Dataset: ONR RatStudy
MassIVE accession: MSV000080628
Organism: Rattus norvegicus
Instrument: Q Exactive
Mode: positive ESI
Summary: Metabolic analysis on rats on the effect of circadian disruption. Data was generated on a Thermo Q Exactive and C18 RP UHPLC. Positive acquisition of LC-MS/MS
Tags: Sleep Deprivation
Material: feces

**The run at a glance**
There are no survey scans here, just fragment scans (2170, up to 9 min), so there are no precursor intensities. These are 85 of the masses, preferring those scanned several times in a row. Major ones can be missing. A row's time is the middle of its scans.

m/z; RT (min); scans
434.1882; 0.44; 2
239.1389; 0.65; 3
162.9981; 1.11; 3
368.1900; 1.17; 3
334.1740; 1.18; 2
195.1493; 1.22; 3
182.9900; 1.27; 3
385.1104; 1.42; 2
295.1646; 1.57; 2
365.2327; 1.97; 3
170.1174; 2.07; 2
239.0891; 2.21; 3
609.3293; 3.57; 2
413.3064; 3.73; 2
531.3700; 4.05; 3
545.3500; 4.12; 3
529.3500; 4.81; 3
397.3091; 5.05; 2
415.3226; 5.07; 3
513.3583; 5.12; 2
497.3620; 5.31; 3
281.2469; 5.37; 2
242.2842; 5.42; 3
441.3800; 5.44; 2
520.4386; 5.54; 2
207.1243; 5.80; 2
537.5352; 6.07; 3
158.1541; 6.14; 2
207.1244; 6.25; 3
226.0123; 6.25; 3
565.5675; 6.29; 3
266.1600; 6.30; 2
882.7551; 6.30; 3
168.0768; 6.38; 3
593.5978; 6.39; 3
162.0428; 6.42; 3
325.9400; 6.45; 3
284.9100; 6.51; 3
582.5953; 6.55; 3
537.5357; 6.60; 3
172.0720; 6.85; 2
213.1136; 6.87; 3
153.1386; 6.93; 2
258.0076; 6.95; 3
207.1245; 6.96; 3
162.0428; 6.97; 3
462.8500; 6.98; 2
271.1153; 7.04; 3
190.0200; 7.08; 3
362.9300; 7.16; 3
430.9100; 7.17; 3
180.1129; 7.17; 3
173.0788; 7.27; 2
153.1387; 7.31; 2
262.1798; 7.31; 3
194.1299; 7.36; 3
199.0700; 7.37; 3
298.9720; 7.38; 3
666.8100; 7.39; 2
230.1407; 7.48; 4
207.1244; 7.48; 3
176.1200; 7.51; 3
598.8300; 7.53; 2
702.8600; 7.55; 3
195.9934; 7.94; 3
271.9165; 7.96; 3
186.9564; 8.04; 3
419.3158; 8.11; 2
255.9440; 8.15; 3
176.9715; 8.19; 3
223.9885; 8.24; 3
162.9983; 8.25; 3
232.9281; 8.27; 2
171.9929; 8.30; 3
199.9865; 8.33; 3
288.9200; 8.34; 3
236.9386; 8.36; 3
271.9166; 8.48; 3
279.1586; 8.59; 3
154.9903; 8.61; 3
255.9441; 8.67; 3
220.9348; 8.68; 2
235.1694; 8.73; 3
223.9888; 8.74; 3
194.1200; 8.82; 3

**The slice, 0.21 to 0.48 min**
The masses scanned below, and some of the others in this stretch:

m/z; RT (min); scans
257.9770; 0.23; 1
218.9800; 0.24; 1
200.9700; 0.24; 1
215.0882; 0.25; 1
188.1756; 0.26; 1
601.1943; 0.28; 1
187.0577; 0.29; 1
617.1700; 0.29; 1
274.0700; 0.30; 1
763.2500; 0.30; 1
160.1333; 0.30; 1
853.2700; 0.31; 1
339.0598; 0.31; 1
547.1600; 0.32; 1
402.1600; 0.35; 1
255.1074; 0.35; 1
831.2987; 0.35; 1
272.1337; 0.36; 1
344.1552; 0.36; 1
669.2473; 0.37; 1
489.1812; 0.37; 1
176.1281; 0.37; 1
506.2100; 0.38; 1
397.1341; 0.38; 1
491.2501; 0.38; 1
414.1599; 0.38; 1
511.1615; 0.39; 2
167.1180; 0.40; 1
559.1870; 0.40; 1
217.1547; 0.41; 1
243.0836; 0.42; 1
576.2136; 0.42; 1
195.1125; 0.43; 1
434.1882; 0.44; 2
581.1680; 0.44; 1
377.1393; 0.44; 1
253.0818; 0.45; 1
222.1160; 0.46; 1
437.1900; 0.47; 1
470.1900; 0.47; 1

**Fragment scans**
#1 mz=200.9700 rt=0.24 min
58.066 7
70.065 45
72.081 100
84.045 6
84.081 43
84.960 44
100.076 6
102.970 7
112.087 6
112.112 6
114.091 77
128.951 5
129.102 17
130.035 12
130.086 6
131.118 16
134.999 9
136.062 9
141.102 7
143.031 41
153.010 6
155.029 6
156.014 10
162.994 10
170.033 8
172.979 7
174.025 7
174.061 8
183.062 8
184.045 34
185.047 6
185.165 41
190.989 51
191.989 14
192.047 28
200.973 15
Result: No confident formula. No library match.

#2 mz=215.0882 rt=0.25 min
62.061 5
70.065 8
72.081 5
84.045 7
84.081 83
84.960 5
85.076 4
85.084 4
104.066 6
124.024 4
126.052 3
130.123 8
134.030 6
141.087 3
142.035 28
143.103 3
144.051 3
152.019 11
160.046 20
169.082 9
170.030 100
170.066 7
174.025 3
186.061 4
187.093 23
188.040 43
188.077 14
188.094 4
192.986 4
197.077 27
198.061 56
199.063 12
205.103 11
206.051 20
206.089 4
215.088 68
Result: Losses from the precursor: NH3 to 198.061, H2O to 197.077, CO to 187.093, C2H7N to 170.030. No confident formula. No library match.

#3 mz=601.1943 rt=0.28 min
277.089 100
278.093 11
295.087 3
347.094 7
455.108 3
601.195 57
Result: Ion C21H38NaO18+, likely [M+Na]+ of C21H38O18; structure open.
Fragment ions: m/z 601.195 precursor | m/z 347.094 C12H20NaO10+ | m/z 277.089 C9H18NaO8+

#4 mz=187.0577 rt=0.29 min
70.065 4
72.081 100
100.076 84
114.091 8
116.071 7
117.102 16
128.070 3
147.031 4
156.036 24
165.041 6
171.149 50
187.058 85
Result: The ion is C6H12NaO5+. This ion alone may not settle the call. Much of the strong signal is not assigned to this ion.

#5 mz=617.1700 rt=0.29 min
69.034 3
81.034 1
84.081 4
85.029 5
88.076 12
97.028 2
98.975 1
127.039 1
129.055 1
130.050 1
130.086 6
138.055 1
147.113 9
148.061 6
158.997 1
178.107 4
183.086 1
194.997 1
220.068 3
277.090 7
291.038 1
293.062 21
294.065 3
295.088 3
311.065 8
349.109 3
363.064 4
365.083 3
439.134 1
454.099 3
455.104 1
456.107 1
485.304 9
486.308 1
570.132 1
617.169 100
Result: Comes out with scan 3, and together they fit one molecule, C21H38O18, as [M+Na]+ there and [M+K]+ here. From this scan alone: Losses from the precursor: C12H20O10 to 293.062. Low-mass fragments fit 147.113 C6H15N2O2+, 88.076 C4H10NO+, 85.029 C4H5O2+, 84.081 C5H10N+, 81.034 C5H5O+, 69.034 C4H5O+. Commonly read as 84.081 (lysine or pipecolate immonium), though other structures fit. No confident formula. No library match.

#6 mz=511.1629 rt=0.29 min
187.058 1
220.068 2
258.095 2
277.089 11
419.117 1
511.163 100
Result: Ion formula probably C18H32NaO15+.
Fragment ions: m/z 511.163 precursor | m/z 277.089 C9H18NaO8+ | m/z 187.058 C6H12NaO5+

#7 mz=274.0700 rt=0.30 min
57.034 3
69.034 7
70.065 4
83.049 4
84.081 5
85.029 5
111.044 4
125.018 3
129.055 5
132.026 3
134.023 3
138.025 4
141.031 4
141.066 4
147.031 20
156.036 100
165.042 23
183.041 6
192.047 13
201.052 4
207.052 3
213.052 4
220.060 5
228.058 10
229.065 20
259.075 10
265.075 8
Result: Low-mass fragments fit 84.081 C5H10N+, 69.034 C4H5O+. No confident formula. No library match.

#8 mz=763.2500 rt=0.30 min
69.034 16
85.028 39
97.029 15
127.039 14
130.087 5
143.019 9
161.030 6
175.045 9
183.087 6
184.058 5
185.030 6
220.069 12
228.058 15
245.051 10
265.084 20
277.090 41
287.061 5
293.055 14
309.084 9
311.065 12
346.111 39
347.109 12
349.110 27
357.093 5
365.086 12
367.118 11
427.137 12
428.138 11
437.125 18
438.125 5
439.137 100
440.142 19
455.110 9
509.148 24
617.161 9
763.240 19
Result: Low-mass fragments fit 85.028 C4H5O2+, 69.034 C4H5O+. No confident formula. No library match.

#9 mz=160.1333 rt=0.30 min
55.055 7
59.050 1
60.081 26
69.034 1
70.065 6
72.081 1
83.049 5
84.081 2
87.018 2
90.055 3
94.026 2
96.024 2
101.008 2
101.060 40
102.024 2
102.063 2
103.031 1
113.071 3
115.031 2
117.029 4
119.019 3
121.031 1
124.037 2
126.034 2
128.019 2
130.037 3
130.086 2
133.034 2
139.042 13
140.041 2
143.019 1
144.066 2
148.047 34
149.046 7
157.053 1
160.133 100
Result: The ion is C8H18NO2+. This scan alone may not settle the call.
Fragment ions: m/z 160.133 precursor | m/z 130.086 C6H12NO2+ | m/z 101.060 C5H9O2+ | m/z 90.055 C3H8NO2+ | m/z 84.081 C5H10N+ | m/z 83.049 C5H7O+ | m/z 70.065 C4H8N+ | m/z 60.081 C3H10N+ | m/z 55.055 C4H7+

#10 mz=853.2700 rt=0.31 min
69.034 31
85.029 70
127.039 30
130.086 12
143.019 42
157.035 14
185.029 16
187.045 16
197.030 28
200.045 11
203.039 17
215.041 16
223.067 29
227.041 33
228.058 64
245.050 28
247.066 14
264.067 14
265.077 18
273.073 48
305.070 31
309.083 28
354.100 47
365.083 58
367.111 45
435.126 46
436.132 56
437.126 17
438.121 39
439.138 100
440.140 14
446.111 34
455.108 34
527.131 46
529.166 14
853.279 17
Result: Losses from the precursor: C12H20O10 to 529.166. Low-mass fragments fit 85.029 C4H5O2+, 69.034 C4H5O+. No confident formula. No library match.

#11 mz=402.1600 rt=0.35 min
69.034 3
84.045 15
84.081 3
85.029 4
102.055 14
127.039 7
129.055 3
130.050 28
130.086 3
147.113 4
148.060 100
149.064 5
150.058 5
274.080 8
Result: Low-mass fragments fit 130.050 C5H8NO3+, 102.055 C4H8NO2+, 84.045 C4H6NO+. Commonly read as 84.045 (glutamate or glutamine fragment), though other structures fit. No confident formula. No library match.

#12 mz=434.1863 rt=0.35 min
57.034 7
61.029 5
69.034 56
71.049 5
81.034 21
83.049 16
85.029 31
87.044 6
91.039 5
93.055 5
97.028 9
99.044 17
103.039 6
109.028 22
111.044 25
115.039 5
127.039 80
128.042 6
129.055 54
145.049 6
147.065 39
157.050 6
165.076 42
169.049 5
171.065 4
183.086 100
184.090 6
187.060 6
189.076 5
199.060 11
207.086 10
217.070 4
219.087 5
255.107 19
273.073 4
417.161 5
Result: Ion C15H32NO13+, likely [M+NH4]+ of C15H28O13; structure open.
Fragment ions: m/z 417.161 C15H29O13+ | m/z 255.107 C9H19O8+ | m/z 219.087 C9H15O6+ | m/z 217.070 C9H13O6+ | m/z 207.086 C8H15O6+ | m/z 199.060 C9H11O5+ | m/z 189.076 C8H13O5+ | m/z 187.060 C8H11O5+ | m/z 183.086 C6H15O6+ | m/z 171.065 C8H11O4+ | m/z 169.049 C8H9O4+ | m/z 165.076 C6H13O5+ | m/z 157.050 C7H9O4+ | m/z 147.065 C6H11O4+ | m/z 145.049 C6H9O4+ | m/z 129.055 C6H9O3+ | m/z 127.039 C6H7O3+ | m/z 115.039 C5H7O3+ | m/z 111.044 C6H7O2+ | m/z 109.028 C6H5O2+ | m/z 103.039 C4H7O3+ | m/z 99.044 C5H7O2+ | m/z 97.028 C5H5O2+ | m/z 93.055 C3H9O3+ | m/z 91.039 C3H7O3+ | m/z 87.044 C4H7O2+ | m/z 85.029 C4H5O2+ | m/z 83.049 C5H7O+ | m/z 81.034 C5H5O+ | m/z 71.049 C4H7O+ | m/z 69.034 C4H5O+ | m/z 61.029 C2H5O2+ | m/z 57.034 C3H5O+

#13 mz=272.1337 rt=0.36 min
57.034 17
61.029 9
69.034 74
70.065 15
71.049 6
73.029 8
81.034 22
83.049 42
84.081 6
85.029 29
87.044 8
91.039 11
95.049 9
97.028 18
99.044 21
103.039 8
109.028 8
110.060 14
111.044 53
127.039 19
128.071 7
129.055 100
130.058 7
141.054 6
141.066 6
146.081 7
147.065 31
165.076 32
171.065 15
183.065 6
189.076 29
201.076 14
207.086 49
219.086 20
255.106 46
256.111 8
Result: Ion C9H22NO8+, likely [M+NH4]+ of C9H18O8; structure open.
Fragment ions: m/z 219.086 C9H15O6+ | m/z 207.086 C8H15O6+ | m/z 201.076 C9H13O5+ | m/z 189.076 C8H13O5+ | m/z 183.065 C9H11O4+ | m/z 171.065 C8H11O4+ | m/z 165.076 C6H13O5+ | m/z 147.065 C6H11O4+ | m/z 141.054 C7H9O3+ | m/z 129.055 C6H9O3+ | m/z 127.039 C6H7O3+ | m/z 111.044 C6H7O2+ | m/z 109.028 C6H5O2+ | m/z 103.039 C4H7O3+ | m/z 99.044 C5H7O2+ | m/z 97.028 C5H5O2+ | m/z 95.049 C6H7O+ | m/z 91.039 C3H7O3+ | m/z 87.044 C4H7O2+ | m/z 85.029 C4H5O2+ | m/z 83.049 C5H7O+ | m/z 81.034 C5H5O+ | m/z 73.029 C3H5O2+ | m/z 71.049 C4H7O+ | m/z 69.034 C4H5O+ | m/z 61.029 C2H5O2+ | m/z 57.034 C3H5O+

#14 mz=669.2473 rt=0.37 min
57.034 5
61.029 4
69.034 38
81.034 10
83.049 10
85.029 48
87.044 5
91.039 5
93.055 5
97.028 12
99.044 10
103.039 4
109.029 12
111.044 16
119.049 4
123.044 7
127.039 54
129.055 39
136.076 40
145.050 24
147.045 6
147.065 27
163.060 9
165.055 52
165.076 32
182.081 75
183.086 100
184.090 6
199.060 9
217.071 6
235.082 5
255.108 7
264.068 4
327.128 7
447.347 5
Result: Formula only (level 4): C25H40N4O17, [M+H]+.
Fragment ions: m/z 199.060 C9H11O5+ | m/z 183.086 C6H15O6+ | m/z 182.081 C9H12NO3+ | m/z 165.076 C6H13O5+ | m/z 165.055 C9H9O3+ | m/z 163.060 C6H11O5+ | m/z 147.065 C6H11O4+ | m/z 145.050 C6H9O4+ | m/z 136.076 C8H10NO+ | m/z 129.055 C6H9O3+ | m/z 127.039 C6H7O3+ | m/z 123.044 C7H7O2+ | m/z 119.049 C8H7O+ | m/z 111.044 C6H7O2+ | m/z 109.029 C6H5O2+ | m/z 99.044 C5H7O2+ | m/z 97.028 C5H5O2+ | m/z 93.055 C3H9O3+ | m/z 91.039 C3H7O3+ | m/z 87.044 C4H7O2+ | m/z 85.029 C4H5O2+ | m/z 83.049 C5H7O+ | m/z 81.034 C5H5O+ | m/z 69.034 C4H5O+ | m/z 57.034 C3H5O+

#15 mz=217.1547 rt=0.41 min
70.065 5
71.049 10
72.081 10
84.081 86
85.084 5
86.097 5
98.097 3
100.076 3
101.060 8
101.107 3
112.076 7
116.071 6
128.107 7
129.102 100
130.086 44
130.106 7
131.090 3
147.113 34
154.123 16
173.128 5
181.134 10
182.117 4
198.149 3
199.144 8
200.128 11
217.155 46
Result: [M+H]+, C10H20N2O3, CCCC(=O)NC(CCCCN)C(=O)O, Lys-C4:0 [level 2] The isomer C4:0 N-Acyl Lysine (CCCC(=O)NCCCCC(N)C(=O)O) fits about as well.
Fragment ions: m/z 217.155 precursor | m/z 200.128 C10H18NO3+ | m/z 199.144 C10H19N2O2+ | m/z 182.117 C10H16NO2+ | m/z 181.134 C10H17N2O+ | m/z 154.123 C9H16NO+ | m/z 147.113 C6H15N2O2+ | m/z 130.086 C6H12NO2+ | m/z 129.102 C6H13N2O+ | m/z 116.071 C5H10NO2+ | m/z 112.076 C6H10NO+ | m/z 101.107 C5H13N2+ | m/z 86.097 C5H12N+ | m/z 84.081 C5H10N+ | m/z 72.081 C4H10N+ | m/z 71.049 C4H7O+ | m/z 70.065 C4H8N+

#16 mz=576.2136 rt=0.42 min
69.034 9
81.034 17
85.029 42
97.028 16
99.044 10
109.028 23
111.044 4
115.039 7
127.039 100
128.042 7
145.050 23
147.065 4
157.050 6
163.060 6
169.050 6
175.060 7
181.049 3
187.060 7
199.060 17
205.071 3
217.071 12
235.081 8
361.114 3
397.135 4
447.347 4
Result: Ion C21H38NO17+, likely [M+NH4]+ of C21H34O17; structure open.
Fragment ions: m/z 397.135 C15H25O12+ | m/z 235.081 C9H15O7+ | m/z 217.071 C9H13O6+ | m/z 199.060 C9H11O5+ | m/z 187.060 C8H11O5+ | m/z 175.060 C7H11O5+ | m/z 169.050 C8H9O4+ | m/z 163.060 C6H11O5+ | m/z 157.050 C7H9O4+ | m/z 145.050 C6H9O4+ | m/z 127.039 C6H7O3+ | m/z 115.039 C5H7O3+ | m/z 111.044 C6H7O2+ | m/z 109.028 C6H5O2+ | m/z 99.044 C5H7O2+ | m/z 97.028 C5H5O2+ | m/z 85.029 C4H5O2+ | m/z 81.034 C5H5O+ | m/z 69.034 C4H5O+

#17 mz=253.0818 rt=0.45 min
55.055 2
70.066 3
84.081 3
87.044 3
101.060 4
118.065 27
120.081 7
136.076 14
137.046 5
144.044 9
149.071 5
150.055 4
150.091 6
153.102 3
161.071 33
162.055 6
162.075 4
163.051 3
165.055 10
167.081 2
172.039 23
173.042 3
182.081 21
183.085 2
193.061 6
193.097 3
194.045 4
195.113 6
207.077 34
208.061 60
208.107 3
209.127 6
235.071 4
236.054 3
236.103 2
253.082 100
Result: Ion C11H13N2O5+, likely [M+H]+ of C11H12N2O5; structure open.
Fragment ions: m/z 253.082 precursor | m/z 236.054 C11H10NO5+ | m/z 235.071 C11H11N2O4+ | m/z 208.061 C10H10NO4+ | m/z 207.077 C10H11N2O3+ | m/z 194.045 C9H8NO4+ | m/z 193.061 C9H9N2O3+ | m/z 182.081 C9H12NO3+ | m/z 172.039 C10H6NO2+ | m/z 165.055 C9H9O3+ | m/z 163.051 C8H7N2O2+ | m/z 162.055 C9H8NO2+ | m/z 161.071 C9H9N2O+ | m/z 153.102 C8H13N2O+ | m/z 150.091 C9H12NO+ | m/z 150.055 C8H8NO2+ | m/z 149.071 C8H9N2O+ | m/z 144.044 C9H6NO+ | m/z 136.076 C8H10NO+ | m/z 120.081 C8H10N+ | m/z 118.065 C8H8N+ | m/z 101.060 C5H9O2+ | m/z 87.044 C4H7O2+ | m/z 84.081 C5H10N+ | m/z 70.066 C4H8N+

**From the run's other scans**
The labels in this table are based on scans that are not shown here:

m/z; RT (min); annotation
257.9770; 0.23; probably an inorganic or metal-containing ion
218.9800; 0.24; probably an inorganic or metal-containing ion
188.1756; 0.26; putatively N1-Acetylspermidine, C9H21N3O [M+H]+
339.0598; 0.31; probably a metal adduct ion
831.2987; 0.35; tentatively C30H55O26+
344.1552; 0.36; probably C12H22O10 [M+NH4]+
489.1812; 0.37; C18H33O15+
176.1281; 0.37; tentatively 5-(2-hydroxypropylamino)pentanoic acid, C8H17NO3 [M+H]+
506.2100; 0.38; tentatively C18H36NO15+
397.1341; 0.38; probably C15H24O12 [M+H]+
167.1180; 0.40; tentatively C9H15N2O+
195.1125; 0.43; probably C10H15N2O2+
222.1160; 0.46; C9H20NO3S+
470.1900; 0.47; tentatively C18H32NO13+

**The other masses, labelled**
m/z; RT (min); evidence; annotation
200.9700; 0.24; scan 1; unknown
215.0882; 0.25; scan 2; unknown
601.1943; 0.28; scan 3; probably C21H38O18 [M+Na]+
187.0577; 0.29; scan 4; probably C6H12NaO5+ (the spectrum may be mixed)
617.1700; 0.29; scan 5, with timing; probably [M+K]+ of the molecule that gives 601.1943 (C21H38O18)
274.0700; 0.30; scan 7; unknown
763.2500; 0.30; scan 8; unknown
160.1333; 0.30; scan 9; probably C8H18NO2+
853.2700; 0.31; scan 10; unknown
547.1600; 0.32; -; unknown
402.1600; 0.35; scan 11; unknown
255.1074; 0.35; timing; probably [M+H]+ of the molecule that gives 272.1337 (C9H18O8)
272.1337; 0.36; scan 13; probably C9H18O8 [M+NH4]+
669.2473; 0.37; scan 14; probably C25H40N4O17 [M+H]+
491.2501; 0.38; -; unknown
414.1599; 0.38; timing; probably [M+NH4]+ of the molecule that gives 397.1341 (C15H24O12)
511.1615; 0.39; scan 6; tentatively C18H32NaO15+
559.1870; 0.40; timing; probably [M+H]+ of the molecule that gives 576.2136 (C21H34O17)
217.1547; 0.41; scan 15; putatively Lys-C4:0 or an isomer, C10H20N2O3 [M+H]+
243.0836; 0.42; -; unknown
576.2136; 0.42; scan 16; probably C21H34O17 [M+NH4]+
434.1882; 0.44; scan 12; probably C15H28O13 [M+NH4]+
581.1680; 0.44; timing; probably [M+Na]+ of the molecule that gives 576.2136 (C21H34O17)
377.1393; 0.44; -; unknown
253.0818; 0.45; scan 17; probably C11H12N2O5 [M+H]+
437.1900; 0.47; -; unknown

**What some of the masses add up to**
- At 0.28 min, 2 masses probably come from one molecule, C21H38O18: 601.1943 [M+Na]+ and 617.1700 [M+K]+.
- At 0.36 min, 2 masses probably come from one molecule, C9H18O8: 272.1337 [M+NH4]+ and 255.1074 [M+H]+.
- At 0.38 min, 2 masses probably come from one molecule, C15H24O12: 397.1341 [M+H]+ and 414.1599 [M+NH4]+.
- At 0.42 min, 3 masses probably come from one molecule, C21H34O17: 576.2136 [M+NH4]+, 559.1870 [M+H]+ and 581.1680 [M+Na]+.